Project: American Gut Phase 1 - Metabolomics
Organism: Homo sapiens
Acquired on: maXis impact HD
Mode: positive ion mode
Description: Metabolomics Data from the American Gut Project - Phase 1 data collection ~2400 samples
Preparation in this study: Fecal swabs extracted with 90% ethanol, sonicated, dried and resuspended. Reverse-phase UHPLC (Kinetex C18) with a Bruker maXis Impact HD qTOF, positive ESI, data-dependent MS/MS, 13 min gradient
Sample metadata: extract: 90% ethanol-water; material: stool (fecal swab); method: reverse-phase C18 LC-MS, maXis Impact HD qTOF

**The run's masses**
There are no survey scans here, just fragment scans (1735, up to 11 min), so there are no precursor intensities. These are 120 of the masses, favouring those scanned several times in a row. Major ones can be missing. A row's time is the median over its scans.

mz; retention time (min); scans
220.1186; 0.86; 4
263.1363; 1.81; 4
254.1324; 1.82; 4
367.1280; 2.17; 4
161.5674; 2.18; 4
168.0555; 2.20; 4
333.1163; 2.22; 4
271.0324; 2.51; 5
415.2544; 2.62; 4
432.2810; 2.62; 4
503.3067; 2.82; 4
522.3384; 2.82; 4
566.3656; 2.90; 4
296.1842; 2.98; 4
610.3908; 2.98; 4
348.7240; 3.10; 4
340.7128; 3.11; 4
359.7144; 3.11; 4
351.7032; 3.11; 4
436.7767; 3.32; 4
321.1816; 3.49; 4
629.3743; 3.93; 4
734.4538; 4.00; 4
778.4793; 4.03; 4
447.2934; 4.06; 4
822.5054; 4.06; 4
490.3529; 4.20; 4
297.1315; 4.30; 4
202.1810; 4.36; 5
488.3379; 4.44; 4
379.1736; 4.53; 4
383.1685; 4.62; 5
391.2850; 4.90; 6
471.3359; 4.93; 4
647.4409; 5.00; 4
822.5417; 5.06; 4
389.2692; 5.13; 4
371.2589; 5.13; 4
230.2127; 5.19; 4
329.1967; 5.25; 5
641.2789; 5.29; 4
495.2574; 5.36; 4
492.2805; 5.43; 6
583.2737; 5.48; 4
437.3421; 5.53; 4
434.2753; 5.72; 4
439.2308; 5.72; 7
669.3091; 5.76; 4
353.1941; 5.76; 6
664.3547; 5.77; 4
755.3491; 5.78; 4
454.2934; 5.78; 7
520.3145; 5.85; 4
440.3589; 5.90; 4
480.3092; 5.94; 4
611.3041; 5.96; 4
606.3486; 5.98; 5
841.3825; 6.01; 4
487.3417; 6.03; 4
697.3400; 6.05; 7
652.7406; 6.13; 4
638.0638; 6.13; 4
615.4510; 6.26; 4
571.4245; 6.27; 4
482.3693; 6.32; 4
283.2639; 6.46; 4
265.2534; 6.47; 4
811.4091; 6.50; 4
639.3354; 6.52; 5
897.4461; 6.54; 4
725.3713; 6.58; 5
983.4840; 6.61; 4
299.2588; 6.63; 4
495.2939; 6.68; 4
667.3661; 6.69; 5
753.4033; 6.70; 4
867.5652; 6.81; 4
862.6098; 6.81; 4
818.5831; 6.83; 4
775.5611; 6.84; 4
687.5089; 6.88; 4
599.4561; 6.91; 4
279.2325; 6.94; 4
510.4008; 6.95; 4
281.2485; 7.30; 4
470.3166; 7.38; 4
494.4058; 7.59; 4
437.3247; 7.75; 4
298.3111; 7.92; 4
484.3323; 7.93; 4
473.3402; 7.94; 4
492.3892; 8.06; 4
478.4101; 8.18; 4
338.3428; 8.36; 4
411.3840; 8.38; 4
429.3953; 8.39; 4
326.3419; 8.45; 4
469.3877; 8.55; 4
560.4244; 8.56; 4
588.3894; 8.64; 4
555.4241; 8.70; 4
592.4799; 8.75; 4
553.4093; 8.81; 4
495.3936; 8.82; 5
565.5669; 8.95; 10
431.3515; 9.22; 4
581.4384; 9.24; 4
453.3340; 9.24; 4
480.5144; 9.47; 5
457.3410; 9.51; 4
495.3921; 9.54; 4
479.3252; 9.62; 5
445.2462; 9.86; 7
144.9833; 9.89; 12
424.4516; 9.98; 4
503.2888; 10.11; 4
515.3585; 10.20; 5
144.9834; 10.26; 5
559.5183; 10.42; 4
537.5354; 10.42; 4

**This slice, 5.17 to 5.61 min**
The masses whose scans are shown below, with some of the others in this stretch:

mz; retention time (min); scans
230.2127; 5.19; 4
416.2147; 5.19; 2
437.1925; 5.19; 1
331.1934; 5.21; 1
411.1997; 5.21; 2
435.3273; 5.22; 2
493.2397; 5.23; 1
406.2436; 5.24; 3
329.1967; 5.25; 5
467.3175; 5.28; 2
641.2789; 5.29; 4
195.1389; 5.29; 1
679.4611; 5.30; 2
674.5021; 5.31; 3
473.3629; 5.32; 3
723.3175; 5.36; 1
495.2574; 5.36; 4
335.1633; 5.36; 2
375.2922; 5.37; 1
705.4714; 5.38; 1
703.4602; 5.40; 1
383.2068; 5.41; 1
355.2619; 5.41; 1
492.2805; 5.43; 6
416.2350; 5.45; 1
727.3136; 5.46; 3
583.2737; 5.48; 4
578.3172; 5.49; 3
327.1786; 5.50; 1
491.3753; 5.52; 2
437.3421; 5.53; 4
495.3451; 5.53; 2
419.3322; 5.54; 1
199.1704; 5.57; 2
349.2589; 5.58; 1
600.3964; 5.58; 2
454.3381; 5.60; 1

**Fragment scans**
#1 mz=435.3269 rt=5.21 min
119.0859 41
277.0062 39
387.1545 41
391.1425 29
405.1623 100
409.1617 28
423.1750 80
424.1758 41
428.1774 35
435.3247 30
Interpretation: Fragments with one fitting formula: 119.0859 C9H11+.

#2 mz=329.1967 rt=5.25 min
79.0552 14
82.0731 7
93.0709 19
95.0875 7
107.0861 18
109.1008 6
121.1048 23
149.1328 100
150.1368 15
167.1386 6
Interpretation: Losses from the precursor: C6H12O6 to 149.1328. Ion C17H29O6+, likely [M+H]+ of C17H28O6; structure open. This scan alone may not settle the call. Confidence 0.88.

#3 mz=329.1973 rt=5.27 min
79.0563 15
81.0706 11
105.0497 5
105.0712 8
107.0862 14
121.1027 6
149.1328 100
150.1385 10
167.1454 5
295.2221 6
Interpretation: Losses from the precursor: C6H12O6 to 149.1328. Ion C17H29O6+, likely [M+H]+ of C17H28O6; structure open. This scan alone may not settle the call. Confidence 0.86.

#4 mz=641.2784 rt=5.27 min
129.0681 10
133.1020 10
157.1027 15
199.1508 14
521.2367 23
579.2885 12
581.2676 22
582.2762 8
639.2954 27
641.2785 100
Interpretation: Tentative composition C29H46NaO14+. This scan alone may not settle the call.

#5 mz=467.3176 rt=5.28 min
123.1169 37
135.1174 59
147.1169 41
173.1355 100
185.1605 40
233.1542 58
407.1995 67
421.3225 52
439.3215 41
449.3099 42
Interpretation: Losses from the precursor: CO to 439.3215. Fragments with one fitting formula: 147.1169 C11H15+, 135.1174 C10H15+, 123.1169 C9H15+.

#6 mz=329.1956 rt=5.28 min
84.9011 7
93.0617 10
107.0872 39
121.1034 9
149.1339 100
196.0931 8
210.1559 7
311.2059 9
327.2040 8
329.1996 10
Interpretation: Ion formula C17H29O6+; adduct and structure open. This scan alone may not settle the call.

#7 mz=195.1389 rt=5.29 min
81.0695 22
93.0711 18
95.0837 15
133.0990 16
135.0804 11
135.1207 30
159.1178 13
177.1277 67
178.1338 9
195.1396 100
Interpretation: Losses from the precursor: H2O to 177.1277, 2 H2O to 159.1178. Fragments with one fitting formula: 135.0804 C9H11O+, 81.0695 C6H9+.

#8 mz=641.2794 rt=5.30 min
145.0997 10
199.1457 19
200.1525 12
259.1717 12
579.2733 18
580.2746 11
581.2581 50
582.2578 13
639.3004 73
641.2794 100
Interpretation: Losses from the precursor: C2H4O2 to 581.2581. Tentative composition C29H46NaO14+. This scan alone may not settle the call. Confidence 0.68.

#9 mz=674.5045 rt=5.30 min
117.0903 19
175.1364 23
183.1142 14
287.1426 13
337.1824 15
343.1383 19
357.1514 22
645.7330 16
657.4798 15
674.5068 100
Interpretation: Losses from the precursor: NH3 to 657.4798. Tentative composition C33H72NO12+. This scan alone may not settle the call.

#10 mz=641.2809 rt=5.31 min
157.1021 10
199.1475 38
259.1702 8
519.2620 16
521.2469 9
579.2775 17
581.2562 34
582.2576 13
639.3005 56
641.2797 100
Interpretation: Losses from the precursor: C2H4O2 to 581.2562. Tentative composition C29H46NaO14+. This scan alone may not settle the call. Confidence 0.64.

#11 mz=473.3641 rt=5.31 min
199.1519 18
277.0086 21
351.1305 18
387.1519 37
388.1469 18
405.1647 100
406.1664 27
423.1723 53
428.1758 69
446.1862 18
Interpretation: Tentative composition C30H49O4+. This scan alone may not settle the call. Some main peaks are unassigned, so the spectrum may be mixed.

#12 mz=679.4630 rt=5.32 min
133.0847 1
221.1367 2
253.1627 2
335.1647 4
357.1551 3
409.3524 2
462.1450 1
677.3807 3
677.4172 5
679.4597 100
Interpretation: Tentative composition C33H68NaO12+. This ion alone may not settle the call.

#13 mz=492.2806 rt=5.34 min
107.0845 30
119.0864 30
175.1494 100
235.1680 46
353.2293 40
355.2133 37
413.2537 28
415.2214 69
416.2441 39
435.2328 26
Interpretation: Ion formula C23H42NO10+; adduct and structure open. This scan alone may not settle the call.

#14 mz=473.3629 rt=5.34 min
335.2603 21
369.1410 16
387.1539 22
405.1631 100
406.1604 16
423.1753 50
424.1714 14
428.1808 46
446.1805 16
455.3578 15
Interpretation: Tentative composition C30H49O4+. Some main peaks are unassigned, so the spectrum may be mixed.

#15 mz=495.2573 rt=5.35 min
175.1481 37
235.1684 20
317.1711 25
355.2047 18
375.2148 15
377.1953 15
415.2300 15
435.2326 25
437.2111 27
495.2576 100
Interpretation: Tentative composition C24H40NaO9+. This scan alone may not settle the call. Confidence 0.80.

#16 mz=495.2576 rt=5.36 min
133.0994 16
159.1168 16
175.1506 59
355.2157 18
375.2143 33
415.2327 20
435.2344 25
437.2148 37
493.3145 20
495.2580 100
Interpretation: Losses from the precursor: C2H4O2 to 435.2344. Tentative composition C24H40NaO9+. This scan alone may not settle the call.

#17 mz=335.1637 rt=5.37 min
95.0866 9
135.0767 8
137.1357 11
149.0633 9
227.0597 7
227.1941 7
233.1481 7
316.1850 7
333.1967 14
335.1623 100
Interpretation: Tentative composition C20H24NaO3+. This ion alone may not settle the call.

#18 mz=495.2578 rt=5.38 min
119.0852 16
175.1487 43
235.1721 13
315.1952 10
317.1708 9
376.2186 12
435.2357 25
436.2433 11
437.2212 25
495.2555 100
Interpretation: Losses from the precursor: C2H4O2 to 435.2357, C6H12O6 to 315.1952. Tentative composition C24H40NaO9+. This scan alone may not settle the call.

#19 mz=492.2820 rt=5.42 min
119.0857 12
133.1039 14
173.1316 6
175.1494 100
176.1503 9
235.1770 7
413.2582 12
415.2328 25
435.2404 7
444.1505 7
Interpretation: Ion formula C23H42NO10+; adduct and structure open. This scan alone may not settle the call.

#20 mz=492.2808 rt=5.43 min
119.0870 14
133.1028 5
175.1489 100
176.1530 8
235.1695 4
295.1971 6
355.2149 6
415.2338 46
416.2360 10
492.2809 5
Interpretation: Ion C23H42NO10+, likely [M+NH4]+ of C23H38O10; structure open. This scan alone may not settle the call. Confidence 0.86.

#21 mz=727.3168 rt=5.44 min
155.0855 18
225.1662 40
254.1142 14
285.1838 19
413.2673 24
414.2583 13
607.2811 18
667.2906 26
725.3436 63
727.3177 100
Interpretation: Tentative composition C33H52NaO16+. This scan alone may not settle the call.

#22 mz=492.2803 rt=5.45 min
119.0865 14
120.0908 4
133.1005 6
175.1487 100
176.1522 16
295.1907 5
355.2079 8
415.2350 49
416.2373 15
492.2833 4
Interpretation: Ion C23H42NO10+, likely [M+NH4]+ of C23H38O10; structure open. This scan alone may not settle the call. Confidence 0.87.

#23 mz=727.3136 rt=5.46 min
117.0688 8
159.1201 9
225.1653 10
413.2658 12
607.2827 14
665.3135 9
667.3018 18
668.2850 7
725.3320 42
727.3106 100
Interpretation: Tentative composition C33H52NaO16+. This scan alone may not settle the call.

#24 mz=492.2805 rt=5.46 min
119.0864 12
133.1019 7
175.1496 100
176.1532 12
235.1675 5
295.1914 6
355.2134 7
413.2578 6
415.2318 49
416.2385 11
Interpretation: Ion formula C23H42NO10+; adduct and structure open. This scan alone may not settle the call.

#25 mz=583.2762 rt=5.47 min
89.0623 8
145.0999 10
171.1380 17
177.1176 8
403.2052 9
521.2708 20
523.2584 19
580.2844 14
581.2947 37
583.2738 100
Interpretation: Tentative composition C27H44NaO12+. This scan alone may not settle the call.

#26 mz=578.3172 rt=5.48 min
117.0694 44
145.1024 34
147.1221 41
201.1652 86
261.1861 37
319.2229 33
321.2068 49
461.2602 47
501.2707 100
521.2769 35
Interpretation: Tentative composition C27H48NO12+. This scan alone may not settle the call.

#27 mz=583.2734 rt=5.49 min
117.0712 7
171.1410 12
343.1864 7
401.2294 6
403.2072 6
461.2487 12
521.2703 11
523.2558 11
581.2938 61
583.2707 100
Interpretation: Losses from the precursor: C6H12O6 to 403.2072. Tentative composition C27H44NaO12+. This scan alone may not settle the call.

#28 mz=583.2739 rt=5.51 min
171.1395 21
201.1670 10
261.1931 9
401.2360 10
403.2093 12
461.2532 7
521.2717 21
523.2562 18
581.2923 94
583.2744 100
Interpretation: Losses from the precursor: C6H12O6 to 403.2093. Tentative composition C27H44NaO12+. This scan alone may not settle the call.

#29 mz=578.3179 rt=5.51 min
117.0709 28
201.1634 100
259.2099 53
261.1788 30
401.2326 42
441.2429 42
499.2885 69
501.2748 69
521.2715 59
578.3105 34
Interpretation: Tentative composition C27H48NO12+. This scan alone may not settle the call.

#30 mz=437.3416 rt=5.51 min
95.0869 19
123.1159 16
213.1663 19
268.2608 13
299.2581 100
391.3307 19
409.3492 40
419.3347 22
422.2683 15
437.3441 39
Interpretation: Tentative composition C30H45O2+.

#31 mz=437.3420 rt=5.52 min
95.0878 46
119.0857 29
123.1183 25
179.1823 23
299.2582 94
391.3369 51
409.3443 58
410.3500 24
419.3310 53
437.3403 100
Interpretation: Losses from the precursor: H2O to 419.3310, CH2O2 to 391.3369. Tentative composition C30H45O2+.

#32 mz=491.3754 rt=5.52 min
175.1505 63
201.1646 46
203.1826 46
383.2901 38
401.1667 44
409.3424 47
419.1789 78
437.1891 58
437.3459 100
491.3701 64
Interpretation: Unknown.

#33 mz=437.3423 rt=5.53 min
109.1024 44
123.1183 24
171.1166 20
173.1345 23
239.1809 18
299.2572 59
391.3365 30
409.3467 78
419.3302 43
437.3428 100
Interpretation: Losses from the precursor: H2O to 419.3302, CO to 409.3467, CH2O2 to 391.3365. Tentative composition C30H45O2+.

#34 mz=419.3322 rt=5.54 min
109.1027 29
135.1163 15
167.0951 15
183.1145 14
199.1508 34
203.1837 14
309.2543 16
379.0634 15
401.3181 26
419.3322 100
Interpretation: Tentative composition C30H43O+. This ion alone may not settle the call. Some main peaks are unassigned, so the spectrum may be mixed.

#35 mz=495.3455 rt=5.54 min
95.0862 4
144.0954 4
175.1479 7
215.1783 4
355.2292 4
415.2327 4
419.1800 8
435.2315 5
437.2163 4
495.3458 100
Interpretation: Fragments with one fitting formula: 95.0862 C7H11+.

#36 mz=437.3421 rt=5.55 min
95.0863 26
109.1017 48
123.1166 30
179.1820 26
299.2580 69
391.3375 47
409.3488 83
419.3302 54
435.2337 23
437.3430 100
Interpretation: Losses from the precursor: H2O to 419.3302, CH2O2 to 391.3375. Tentative composition C30H45O2+.

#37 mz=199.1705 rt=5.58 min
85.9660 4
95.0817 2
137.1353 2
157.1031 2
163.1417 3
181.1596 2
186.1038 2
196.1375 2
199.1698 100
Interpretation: Losses from the precursor: H2O to 181.1596. Ion formula C12H23O2+; adduct and structure open. This scan alone may not settle the call.

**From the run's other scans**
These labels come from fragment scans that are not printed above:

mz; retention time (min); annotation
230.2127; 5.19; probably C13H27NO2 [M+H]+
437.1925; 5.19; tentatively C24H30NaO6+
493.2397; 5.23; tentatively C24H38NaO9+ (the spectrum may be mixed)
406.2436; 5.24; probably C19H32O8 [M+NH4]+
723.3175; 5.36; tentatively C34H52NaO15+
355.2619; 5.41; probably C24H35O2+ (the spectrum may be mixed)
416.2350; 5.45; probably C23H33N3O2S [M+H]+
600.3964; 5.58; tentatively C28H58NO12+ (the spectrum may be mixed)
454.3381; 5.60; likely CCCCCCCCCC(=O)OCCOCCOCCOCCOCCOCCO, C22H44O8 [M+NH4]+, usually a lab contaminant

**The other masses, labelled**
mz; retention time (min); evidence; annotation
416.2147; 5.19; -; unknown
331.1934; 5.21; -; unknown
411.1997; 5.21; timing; probably [M+Na]+ of the molecule that gives 406.2436 (C19H32O8)
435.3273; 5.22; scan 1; unknown
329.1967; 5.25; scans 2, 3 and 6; probably C17H28O6 [M+H]+
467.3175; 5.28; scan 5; unknown
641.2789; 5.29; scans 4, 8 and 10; tentatively C29H46NaO14+
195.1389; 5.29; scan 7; unknown
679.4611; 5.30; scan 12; tentatively C33H68NaO12+
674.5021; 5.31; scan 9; tentatively C33H72NO12+
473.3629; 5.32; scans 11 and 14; tentatively C30H49O4+ (the spectrum may be mixed)
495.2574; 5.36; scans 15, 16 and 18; tentatively C24H40NaO9+
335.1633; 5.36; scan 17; tentatively C20H24NaO3+
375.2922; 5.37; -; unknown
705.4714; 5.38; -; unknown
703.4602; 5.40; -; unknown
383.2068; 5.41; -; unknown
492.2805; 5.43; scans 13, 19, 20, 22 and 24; probably C23H38O10 [M+NH4]+
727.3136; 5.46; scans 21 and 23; tentatively C33H52NaO16+
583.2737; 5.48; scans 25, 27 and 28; tentatively C27H44NaO12+
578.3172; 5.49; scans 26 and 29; tentatively C27H48NO12+
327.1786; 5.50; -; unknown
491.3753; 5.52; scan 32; unknown
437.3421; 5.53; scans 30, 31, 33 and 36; tentatively C30H45O2+
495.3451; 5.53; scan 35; unknown
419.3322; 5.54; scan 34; tentatively C30H43O+ (the spectrum may be mixed)
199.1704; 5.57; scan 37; probably C12H23O2+
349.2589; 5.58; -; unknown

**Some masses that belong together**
- At 5.24 min, 2 masses probably come from one molecule, C19H32O8: 406.2436 [M+NH4]+ and 411.1997 [M+Na]+.